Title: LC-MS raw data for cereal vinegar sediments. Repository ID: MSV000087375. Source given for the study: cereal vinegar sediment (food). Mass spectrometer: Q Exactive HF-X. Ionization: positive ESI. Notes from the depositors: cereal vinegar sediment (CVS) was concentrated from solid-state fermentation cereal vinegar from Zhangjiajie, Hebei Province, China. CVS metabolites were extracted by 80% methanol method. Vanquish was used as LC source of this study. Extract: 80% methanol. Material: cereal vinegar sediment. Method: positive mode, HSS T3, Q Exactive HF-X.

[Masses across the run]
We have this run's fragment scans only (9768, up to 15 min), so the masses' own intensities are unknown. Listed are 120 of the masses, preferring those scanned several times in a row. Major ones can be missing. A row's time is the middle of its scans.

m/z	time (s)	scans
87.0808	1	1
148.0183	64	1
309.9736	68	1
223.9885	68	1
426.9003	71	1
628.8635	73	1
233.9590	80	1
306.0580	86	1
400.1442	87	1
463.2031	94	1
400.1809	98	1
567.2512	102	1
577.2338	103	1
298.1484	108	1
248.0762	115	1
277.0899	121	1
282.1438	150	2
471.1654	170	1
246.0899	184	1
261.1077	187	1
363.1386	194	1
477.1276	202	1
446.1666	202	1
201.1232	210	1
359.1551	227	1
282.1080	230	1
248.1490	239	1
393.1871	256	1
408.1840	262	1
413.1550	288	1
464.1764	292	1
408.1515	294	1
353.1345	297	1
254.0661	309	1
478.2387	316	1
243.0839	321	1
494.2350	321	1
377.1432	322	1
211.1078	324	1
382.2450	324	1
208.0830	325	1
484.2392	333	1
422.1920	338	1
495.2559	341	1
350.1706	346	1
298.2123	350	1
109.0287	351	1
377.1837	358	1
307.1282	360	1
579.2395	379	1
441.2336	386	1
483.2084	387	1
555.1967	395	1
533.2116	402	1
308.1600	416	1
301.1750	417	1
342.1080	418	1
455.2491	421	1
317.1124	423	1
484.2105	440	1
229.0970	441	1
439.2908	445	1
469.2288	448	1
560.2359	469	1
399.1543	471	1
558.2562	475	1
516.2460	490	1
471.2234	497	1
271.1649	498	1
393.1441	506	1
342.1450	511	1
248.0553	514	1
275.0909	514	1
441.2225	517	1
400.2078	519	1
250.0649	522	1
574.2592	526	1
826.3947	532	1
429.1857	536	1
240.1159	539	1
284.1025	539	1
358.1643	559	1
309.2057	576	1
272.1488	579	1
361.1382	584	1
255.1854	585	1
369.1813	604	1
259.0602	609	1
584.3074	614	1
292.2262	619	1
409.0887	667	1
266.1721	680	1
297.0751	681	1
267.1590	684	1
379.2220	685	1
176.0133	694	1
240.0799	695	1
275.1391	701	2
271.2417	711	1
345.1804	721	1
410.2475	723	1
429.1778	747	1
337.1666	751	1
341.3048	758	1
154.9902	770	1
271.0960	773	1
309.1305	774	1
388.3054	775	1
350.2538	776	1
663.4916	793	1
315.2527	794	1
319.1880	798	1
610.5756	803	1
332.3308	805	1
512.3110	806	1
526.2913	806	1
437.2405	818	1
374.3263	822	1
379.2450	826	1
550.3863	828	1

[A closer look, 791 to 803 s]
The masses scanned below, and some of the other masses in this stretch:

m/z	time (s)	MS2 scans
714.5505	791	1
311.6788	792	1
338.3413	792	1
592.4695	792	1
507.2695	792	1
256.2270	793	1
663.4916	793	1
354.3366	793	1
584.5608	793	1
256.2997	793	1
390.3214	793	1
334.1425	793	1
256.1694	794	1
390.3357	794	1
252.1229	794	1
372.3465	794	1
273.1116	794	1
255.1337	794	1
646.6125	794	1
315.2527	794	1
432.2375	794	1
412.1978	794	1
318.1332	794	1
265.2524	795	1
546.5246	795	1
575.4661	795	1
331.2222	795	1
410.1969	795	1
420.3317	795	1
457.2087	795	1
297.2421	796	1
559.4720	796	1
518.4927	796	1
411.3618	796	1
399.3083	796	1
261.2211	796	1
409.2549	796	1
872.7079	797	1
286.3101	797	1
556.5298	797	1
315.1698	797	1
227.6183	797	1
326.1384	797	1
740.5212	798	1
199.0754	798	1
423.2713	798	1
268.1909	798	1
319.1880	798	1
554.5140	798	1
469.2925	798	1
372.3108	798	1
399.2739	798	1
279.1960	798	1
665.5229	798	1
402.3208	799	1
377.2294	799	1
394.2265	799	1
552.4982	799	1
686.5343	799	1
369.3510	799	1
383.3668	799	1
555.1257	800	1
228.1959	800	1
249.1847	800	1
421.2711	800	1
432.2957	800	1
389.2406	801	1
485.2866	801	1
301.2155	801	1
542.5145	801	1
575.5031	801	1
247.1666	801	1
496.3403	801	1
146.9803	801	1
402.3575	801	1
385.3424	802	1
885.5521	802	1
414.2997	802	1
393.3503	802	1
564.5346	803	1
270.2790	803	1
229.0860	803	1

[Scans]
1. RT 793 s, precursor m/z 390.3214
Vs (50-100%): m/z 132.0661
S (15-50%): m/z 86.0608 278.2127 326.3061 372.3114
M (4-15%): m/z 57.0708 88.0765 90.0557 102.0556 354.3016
Ion C21H44NO5+, likely [M+H]+ of C21H43NO5; structure open. Confidence 0.95.
Ranked candidates for C21H43NO5 [M+H]+:
CCCCCCCCCCCCCCC(O)C(O)C(CO)NC(C)C(=O)O (in silico) 0.18
something else 0.82
Peaks:
57.0708 C4H9+
86.0608 C4H8NO+
88.0765 C4H10NO+
90.0557 C3H8NO2+
102.0556 C4H8NO2+
132.0661 C5H10NO3+
326.3061 C20H40NO2+
354.3016 C21H40NO3+
372.3114 C21H42NO4+

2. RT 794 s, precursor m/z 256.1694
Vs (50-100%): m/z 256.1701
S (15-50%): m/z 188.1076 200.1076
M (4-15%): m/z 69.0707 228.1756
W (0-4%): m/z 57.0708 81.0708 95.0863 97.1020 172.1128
Composition C17H22NO+; not identified further. Confidence 0.99.
Peaks:
57.0708 C4H9+
69.0707 C5H9+
81.0708 C6H9+
95.0863 C7H11+
97.1020 C7H13+
172.1128 C12H14N+
188.1076 C12H14NO+
200.1076 C13H14NO+
228.1756 C16H22N+
256.1701 C17H22NO+ (precursor)

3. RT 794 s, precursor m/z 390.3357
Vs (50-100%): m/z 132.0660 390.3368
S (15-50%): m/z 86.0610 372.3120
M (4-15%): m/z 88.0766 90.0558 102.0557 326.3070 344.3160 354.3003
Low-mass fragments fit 132.0660 C5H10NO3+, 102.0557 C4H8NO2+, 90.0558 C3H8NO2+, 88.0766 C4H10NO+.

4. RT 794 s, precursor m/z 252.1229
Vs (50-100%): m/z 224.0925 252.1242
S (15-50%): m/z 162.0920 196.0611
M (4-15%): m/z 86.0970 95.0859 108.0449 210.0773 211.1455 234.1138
Composition C13H18NO4+; not identified further. Confidence 0.99.
Peaks:
86.0970 C5H12N+
95.0859 C7H11+
108.0449 C6H6NO+
162.0920 C10H12NO+
196.0611 C9H10NO4+
210.0773 C10H12NO4+
224.0925 C11H14NO4+
234.1138 C13H16NO3+
252.1242 C13H18NO4+ (precursor)

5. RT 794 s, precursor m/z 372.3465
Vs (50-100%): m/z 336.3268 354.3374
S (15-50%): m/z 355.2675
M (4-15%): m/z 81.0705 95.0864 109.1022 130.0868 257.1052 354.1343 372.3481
Ion C22H46NO3+, likely [M+H]+ of C22H45NO3; structure open. Confidence 0.94.
Peaks:
81.0705 C6H9+
95.0864 C7H11+
109.1022 C8H13+
130.0868 C6H12NO2+
336.3268 C22H42NO+
354.3374 C22H44NO2+
372.3481 C22H46NO3+ (precursor)

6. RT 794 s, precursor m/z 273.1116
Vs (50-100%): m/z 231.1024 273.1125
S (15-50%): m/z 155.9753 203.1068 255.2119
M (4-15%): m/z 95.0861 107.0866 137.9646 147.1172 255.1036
Composition C16H17O4+; not identified further. Confidence 0.99.
Peaks:
95.0861 C7H11+
107.0866 C8H11+
203.1068 C13H15O2+
231.1024 C14H15O3+
255.1036 C16H15O3+
273.1125 C16H17O4+ (precursor)

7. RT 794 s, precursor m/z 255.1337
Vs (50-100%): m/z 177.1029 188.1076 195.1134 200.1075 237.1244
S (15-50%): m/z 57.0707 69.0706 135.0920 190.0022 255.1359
Ion C12H19N2O4+, likely [M+H]+ of C12H18N2O4; structure open. Confidence 0.96.
Peaks:
57.0707 C4H9+
69.0706 C5H9+
135.0920 C8H11N2+
177.1029 C10H13N2O+
195.1134 C10H15N2O2+
237.1244 C12H17N2O3+
255.1359 C12H19N2O4+ (precursor)

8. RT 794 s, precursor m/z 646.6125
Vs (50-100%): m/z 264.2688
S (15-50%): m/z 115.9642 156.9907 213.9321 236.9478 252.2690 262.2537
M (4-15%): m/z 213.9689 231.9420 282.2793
Fragments are those of a ceramide. Mass fits Cer 42:3;O2, C42H79NO3, as [M+H]+.
Peaks:
252.2690 C17H34N+
262.2537 C18H32N+
264.2688 C18H34N+

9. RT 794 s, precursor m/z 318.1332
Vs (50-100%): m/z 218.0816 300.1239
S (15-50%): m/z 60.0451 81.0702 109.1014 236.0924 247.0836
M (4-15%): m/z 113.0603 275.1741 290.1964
Level 4: C17H19NO5 | [M+H]+.
Peaks:
60.0451 C2H6NO+
81.0702 C6H9+
109.1014 C8H13+
113.0603 C6H9O2+
218.0816 C12H12NO3+
236.0924 C12H14NO4+
300.1239 C17H18NO4+

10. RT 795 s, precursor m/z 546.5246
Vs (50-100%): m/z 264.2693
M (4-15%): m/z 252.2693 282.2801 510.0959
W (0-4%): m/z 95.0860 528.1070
[M+H-H2O]+ of Cer 18:1;O2/18:1, C36H69NO3 (rule-based lipid annotation).
Peaks:
252.2693 C17H34N+
264.2693 C18H34N+
282.2801 C18H36NO+

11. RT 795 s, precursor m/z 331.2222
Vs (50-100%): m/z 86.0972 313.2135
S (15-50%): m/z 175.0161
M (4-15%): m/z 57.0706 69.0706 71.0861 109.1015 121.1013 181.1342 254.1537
Formula C16H30N2O5 ([M+H]+), rings plus double bonds: 3. No structure assigned.
Peaks:
57.0706 C4H9+
69.0706 C5H9+
71.0861 C5H11+
86.0972 C5H12N+
109.1015 C8H13+
121.1013 C9H13+
181.1342 C10H17N2O+
313.2135 C16H29N2O4+

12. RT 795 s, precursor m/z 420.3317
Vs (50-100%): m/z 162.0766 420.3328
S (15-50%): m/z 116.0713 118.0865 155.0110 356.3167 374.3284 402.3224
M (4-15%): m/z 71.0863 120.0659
Ion C22H46NO6+, likely [M+H]+ of C22H45NO6; structure open. Confidence 0.93.
Ranked candidates for C22H45NO6 [M+H]+:
CCCCCCCCCCCCCCC(O)C(O)C(CO)NC(C(=O)O)C(C)O (in silico) 0.18
something else 0.82
Peaks:
71.0863 C5H11+
116.0713 C5H10NO2+
118.0865 C5H12NO2+
120.0659 C4H10NO3+
162.0766 C6H12NO4+
356.3167 C21H42NO3+
374.3284 C21H44NO4+
402.3224 C22H44NO5+
420.3328 C22H46NO6+ (precursor)

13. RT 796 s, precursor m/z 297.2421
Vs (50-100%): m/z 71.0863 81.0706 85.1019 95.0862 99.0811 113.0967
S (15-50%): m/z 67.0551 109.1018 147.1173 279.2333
Composition C18H33O3+; not identified further. Confidence 1.00.
Peaks:
67.0551 C5H7+
71.0863 C5H11+
81.0706 C6H9+
85.1019 C6H13+
95.0862 C7H11+
99.0811 C6H11O+
109.1018 C8H13+
113.0967 C7H13O+
147.1173 C11H15+
279.2333 C18H31O2+

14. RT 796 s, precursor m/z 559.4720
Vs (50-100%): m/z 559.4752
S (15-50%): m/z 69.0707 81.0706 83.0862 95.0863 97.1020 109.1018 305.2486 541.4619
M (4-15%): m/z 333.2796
Composition C36H63O4+; not identified further. Confidence 0.98.
Peaks:
69.0707 C5H9+
81.0706 C6H9+
83.0862 C6H11+
95.0863 C7H11+
97.1020 C7H13+
109.1018 C8H13+
305.2486 C20H33O2+
333.2796 C22H37O2+
559.4752 C36H63O4+ (precursor)

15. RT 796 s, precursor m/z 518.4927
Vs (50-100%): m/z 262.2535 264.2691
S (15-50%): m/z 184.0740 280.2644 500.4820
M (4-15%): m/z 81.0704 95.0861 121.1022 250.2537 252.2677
Composition C34H64NO2+; not identified further. This ion alone may not settle the call. Confidence 0.95.
Peaks:
81.0704 C6H9+
95.0861 C7H11+
121.1022 C9H13+
250.2537 C17H32N+
262.2535 C18H32N+
264.2691 C18H34N+
280.2644 C18H34NO+

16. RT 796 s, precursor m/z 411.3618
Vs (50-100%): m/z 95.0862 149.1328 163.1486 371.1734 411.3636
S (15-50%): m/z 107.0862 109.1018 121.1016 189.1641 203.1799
Composition C29H47O+; not identified further. Confidence 1.00. Likely class: Prenol lipids.
Peaks:
95.0862 C7H11+
107.0862 C8H11+
109.1018 C8H13+
121.1016 C9H13+
149.1328 C11H17+
163.1486 C12H19+
189.1641 C14H21+
203.1799 C15H23+
411.3636 C29H47O+ (precursor)

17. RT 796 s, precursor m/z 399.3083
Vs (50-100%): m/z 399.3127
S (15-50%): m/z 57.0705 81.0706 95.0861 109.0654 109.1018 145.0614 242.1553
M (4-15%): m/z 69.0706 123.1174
Low-mass fragments fit 145.0614 C5H9N2O3+, 123.1174 C9H15+, 109.1018 C8H13+, 109.0654 C7H9O+, 95.0861 C7H11+, 81.0706 C6H9+, 69.0706 C5H9+, 57.0705 C4H9+.

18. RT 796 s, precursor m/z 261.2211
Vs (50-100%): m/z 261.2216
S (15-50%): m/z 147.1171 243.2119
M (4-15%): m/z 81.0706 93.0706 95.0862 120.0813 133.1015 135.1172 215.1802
The ion is best explained as C18H29O+.
Peaks:
81.0706 C6H9+
93.0706 C7H9+
95.0862 C7H11+
133.1015 C10H13+
135.1172 C10H15+
147.1171 C11H15+
215.1802 C16H23+
243.2119 C18H27+
261.2216 C18H29O+ (precursor)

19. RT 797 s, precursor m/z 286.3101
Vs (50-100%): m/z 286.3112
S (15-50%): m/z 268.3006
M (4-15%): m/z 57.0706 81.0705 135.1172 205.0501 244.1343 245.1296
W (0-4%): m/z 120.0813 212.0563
Composition C18H40NO+; not identified further. Confidence 0.96.
Peaks:
57.0706 C4H9+
81.0705 C6H9+
268.3006 C18H38N+
286.3112 C18H40NO+ (precursor)

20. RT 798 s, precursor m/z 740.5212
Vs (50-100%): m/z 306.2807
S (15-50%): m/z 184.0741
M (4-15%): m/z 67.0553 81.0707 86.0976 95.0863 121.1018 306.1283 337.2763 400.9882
Tentatively LNAPE 18:2/N-18:2, CCCCCC=CCC=CCCCCCCCC(=O)NCCOP(=O)(O)OCC(O)COC(=O)CCCCCCCC=CCC=CCCCCC or a related isomer (C41H74NO8P, [M+H]+). Confidence 0.55. Likely class: Glycerophospholipids.
Peaks:
67.0553 C5H7+
81.0707 C6H9+
86.0976 C5H12N+
95.0863 C7H11+
121.1018 C9H13+
184.0741 C5H15NO4P+
306.2807 C20H36NO+

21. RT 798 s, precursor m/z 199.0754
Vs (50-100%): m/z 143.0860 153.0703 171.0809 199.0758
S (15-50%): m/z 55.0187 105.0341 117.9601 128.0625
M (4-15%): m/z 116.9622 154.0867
Composition C13H11O2+; not identified further. Confidence 1.00.
Peaks:
55.0187 C3H3O+
105.0341 C7H5O+
128.0625 C10H8+•
143.0860 C11H11+
153.0703 C12H9+
171.0809 C12H11O+
199.0758 C13H11O2+ (precursor)

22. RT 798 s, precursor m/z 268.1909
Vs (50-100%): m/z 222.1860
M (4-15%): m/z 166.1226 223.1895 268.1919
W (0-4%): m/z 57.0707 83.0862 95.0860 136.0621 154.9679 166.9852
Ion C15H26NO3+, likely [M+H]+ of C15H25NO3; structure open. Confidence 0.79.
Peaks:
166.1226 C10H16NO+
222.1860 C14H24NO+
268.1919 C15H26NO3+ (precursor)

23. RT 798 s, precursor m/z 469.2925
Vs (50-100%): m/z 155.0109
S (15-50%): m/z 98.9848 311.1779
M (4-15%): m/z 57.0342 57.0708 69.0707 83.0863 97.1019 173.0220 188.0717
Probably LPG O-16:1, C22H45O8P, as [M+H]+. Confidence 0.89.
Peaks:
57.0342 C3H5O+
57.0708 C4H9+
69.0707 C5H9+
83.0863 C6H11+
97.1019 C7H13+
98.9848 H4O4P+
155.0109 C3H8O5P+
173.0220 C3H10O6P+

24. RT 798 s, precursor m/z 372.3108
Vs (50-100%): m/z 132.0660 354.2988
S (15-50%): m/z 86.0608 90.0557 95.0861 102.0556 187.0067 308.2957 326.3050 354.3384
Elutes with scan 1, and the two masses fit one molecule, C21H43NO5, as [M+H]+ there and [M+H-H2O]+ here. That would make the ion C21H42NO4+.
Peaks:
86.0608 C4H8NO+
90.0557 C3H8NO2+
95.0861 C7H11+
102.0556 C4H8NO2+
132.0660 C5H10NO3+
308.2957 C20H38NO+

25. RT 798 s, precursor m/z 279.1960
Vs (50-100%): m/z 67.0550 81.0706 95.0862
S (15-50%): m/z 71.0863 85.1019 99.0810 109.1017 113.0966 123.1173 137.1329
Composition C17H27O3+; not identified further. Confidence 0.98.
Peaks:
67.0550 C5H7+
71.0863 C5H11+
81.0706 C6H9+
85.1019 C6H13+
95.0862 C7H11+
99.0810 C6H11O+
109.1017 C8H13+
113.0966 C7H13O+
123.1173 C9H15+
137.1329 C10H17+

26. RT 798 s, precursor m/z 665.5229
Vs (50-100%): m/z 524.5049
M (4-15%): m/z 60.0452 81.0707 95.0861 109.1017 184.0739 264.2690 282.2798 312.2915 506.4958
Ion C35H74N2O7P+, likely [M+H]+ of C35H73N2O7P; structure open. Confidence 0.94.
Peaks:
60.0452 C2H6NO+
81.0707 C6H9+
95.0861 C7H11+
109.1017 C8H13+
184.0739 C5H15NO4P+
264.2690 C18H34N+
282.2798 C18H36NO+
312.2915 C19H38NO2+
506.4958 C33H64NO2+
524.5049 C33H66NO3+

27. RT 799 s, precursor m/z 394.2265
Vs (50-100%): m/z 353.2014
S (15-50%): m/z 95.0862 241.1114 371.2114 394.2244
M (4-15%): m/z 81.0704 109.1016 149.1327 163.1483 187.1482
Low-mass fragments fit 163.1483 C12H19+, 149.1327 C11H17+, 109.1016 C8H13+, 95.0862 C7H11+, 81.0704 C6H9+.

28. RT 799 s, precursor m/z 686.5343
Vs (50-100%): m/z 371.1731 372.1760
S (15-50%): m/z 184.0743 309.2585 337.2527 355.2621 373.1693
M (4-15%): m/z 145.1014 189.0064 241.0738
Best ion formula, uncertain: C42H72NO6+. A better scan would help confirm this.

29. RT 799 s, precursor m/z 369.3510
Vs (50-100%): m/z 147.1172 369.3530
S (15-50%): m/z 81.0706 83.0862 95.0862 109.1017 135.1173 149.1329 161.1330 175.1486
Composition C27H45+; not identified further. Confidence 1.00.
Peaks:
81.0706 C6H9+
83.0862 C6H11+
95.0862 C7H11+
109.1017 C8H13+
135.1173 C10H15+
147.1172 C11H15+
149.1329 C11H17+
161.1330 C12H17+
175.1486 C13H19+
369.3530 C27H45+ (precursor)

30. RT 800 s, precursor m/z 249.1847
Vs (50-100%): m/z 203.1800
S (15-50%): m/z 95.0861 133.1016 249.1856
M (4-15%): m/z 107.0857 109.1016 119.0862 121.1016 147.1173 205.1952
Ion C16H25O2+, likely [M+H]+ of C16H24O2; structure open. Confidence 0.91.
Peaks:
95.0861 C7H11+
107.0857 C8H11+
109.1016 C8H13+
119.0862 C9H11+
121.1016 C9H13+
133.1016 C10H13+
147.1173 C11H15+
203.1800 C15H23+
205.1952 C15H25+
249.1856 C16H25O2+ (precursor)

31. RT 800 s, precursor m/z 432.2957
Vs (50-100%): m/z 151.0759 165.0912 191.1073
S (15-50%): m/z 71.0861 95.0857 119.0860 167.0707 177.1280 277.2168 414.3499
Best ion formula, uncertain: C22H42NO7+. This ion alone may not settle the call. Confidence 0.59.
Peaks:
71.0861 C5H11+
95.0857 C7H11+
119.0860 C9H11+
151.0759 C9H11O2+
165.0912 C10H13O2+
167.0707 C9H11O3+
177.1280 C12H17O+
191.1073 C12H15O2+

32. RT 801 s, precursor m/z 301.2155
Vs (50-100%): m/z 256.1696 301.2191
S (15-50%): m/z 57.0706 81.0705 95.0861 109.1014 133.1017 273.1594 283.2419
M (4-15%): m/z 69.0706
Composition C20H29O2+; not identified further. Confidence 0.98.
Peaks:
57.0706 C4H9+
69.0706 C5H9+
81.0705 C6H9+
95.0861 C7H11+
109.1014 C8H13+
133.1017 C10H13+
301.2191 C20H29O2+ (precursor)

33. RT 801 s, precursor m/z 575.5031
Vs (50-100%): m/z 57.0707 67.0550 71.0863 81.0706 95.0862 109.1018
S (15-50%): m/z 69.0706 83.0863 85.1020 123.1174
Ion C37H67O4+, likely [M+H-H2O]+ of C37H68O5; structure open. Confidence 0.95. Likely class: Glycerolipids.
Peaks:
57.0707 C4H9+
67.0550 C5H7+
69.0706 C5H9+
71.0863 C5H11+
81.0706 C6H9+
83.0863 C6H11+
85.1020 C6H13+
95.0862 C7H11+
109.1018 C8H13+
123.1174 C9H15+

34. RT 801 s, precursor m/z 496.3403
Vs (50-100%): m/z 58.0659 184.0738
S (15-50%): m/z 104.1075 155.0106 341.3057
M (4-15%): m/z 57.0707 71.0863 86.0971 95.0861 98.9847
Level 3: LPC 16:0 | C24H50NO7P | [M+H]+. The spectrum gives chain length, not branching or attachment site.
Peaks:
57.0707 C4H9+
58.0659 C3H8N+
71.0863 C5H11+
86.0971 C5H12N+
95.0861 C7H11+
98.9847 H4O4P+
104.1075 C5H14NO+
155.0106 C3H8O5P+
184.0738 C5H15NO4P+
341.3057 C21H41O3+

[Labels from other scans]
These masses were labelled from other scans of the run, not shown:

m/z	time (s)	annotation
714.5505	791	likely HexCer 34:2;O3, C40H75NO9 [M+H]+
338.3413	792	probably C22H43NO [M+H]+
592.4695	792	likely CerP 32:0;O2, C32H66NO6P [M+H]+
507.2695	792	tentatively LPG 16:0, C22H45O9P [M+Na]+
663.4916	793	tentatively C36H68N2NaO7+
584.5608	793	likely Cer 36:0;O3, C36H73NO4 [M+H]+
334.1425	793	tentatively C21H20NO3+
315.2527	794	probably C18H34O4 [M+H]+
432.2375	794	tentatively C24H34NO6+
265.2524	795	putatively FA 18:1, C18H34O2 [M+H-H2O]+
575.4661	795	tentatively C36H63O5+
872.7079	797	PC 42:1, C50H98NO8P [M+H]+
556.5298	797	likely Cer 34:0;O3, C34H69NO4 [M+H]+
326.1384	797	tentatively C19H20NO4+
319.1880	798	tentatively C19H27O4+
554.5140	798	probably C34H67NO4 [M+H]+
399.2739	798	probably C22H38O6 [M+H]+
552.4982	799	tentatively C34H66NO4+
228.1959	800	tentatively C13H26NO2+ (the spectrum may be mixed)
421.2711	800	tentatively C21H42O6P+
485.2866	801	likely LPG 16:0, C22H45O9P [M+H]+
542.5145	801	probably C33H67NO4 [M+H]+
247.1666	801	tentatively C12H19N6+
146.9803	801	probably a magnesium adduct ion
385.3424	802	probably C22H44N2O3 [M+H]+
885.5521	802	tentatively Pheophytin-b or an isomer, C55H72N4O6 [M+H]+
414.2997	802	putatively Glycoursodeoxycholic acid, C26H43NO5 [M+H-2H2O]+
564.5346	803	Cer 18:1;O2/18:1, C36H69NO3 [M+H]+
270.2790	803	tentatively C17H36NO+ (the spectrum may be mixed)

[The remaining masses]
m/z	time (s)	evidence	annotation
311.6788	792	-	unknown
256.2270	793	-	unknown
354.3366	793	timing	probably [M+H-H2O]+ of the molecule that gives 372.3465 (C22H45NO3)
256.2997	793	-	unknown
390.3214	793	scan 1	probably C21H43NO5 [M+H]+
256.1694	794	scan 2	C17H22NO+
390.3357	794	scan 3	unknown
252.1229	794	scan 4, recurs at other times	C13H18NO4+ (perhaps background, or a peak's tail)
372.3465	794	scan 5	probably C22H45NO3 [M+H]+
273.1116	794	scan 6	C16H17O4+
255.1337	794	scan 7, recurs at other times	probably C12H18N2O4 [M+H]+ (perhaps background, or a peak's tail)
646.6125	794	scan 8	Cer 42:3;O2, C42H79NO3 [M+H]+
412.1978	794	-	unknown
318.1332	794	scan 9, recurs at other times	probably C17H19NO5 [M+H]+ (perhaps background, or a peak's tail)
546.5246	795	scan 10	Cer 18:1;O2/18:1, C36H69NO3 [M+H-H2O]+
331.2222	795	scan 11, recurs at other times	probably C16H30N2O5 [M+H]+ (perhaps background, or a peak's tail)
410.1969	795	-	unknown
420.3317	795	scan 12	probably C22H45NO6 [M+H]+
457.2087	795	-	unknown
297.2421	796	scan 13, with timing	probably [M+H-H2O]+ of the molecule that gives 315.2527 (C18H34O4)
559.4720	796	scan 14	C36H63O4+
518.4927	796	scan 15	probably C34H64NO2+
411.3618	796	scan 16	C29H47O+
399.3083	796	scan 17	unknown
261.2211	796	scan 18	C18H29O+
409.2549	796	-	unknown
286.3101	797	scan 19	C18H40NO+
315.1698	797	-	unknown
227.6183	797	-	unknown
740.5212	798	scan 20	tentatively LNAPE 18:2/N-18:2 or an isomer, C41H74NO8P [M+H]+
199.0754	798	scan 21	C13H11O2+
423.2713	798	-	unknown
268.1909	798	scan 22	probably C15H25NO3 [M+H]+
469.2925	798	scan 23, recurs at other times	likely LPG O-16:1, C22H45O8P [M+H]+ (perhaps background, or a peak's tail)
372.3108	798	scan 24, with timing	probably [M+H-H2O]+ of the molecule that gives 390.3214 (C21H43NO5)
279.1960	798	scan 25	C17H27O3+
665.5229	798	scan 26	probably C35H73N2O7P [M+H]+
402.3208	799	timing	probably [M+H-H2O]+ of the molecule that gives 420.3317 (C22H45NO6)
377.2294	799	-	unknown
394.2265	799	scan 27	unknown
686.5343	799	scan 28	tentatively C42H72NO6+
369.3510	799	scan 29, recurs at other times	C27H45+ (perhaps background, or a peak's tail)
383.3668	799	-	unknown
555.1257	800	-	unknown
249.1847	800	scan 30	probably C16H24O2 [M+H]+
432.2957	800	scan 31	tentatively C22H42NO7+
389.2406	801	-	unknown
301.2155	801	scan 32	C20H29O2+
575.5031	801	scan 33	probably C37H68O5 [M+H-H2O]+
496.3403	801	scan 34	LPC 16:0, C24H50NO7P [M+H]+
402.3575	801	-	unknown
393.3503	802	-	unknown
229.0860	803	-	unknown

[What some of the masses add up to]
- At 793 s, 2 masses probably come from one molecule, C21H43NO5: 390.3214 [M+H]+ and 372.3108 [M+H-H2O]+.
- At 794 s, 2 masses probably come from one molecule, C22H45NO3: 372.3465 [M+H]+ and 354.3366 [M+H-H2O]+.
- At 794 s, 2 masses probably come from one molecule, C18H34O4: 315.2527 [M+H]+ and 297.2421 [M+H-H2O]+.
- At 795 s, 2 masses probably come from one molecule, C22H45NO6: 420.3317 [M+H]+ and 402.3208 [M+H-H2O]+.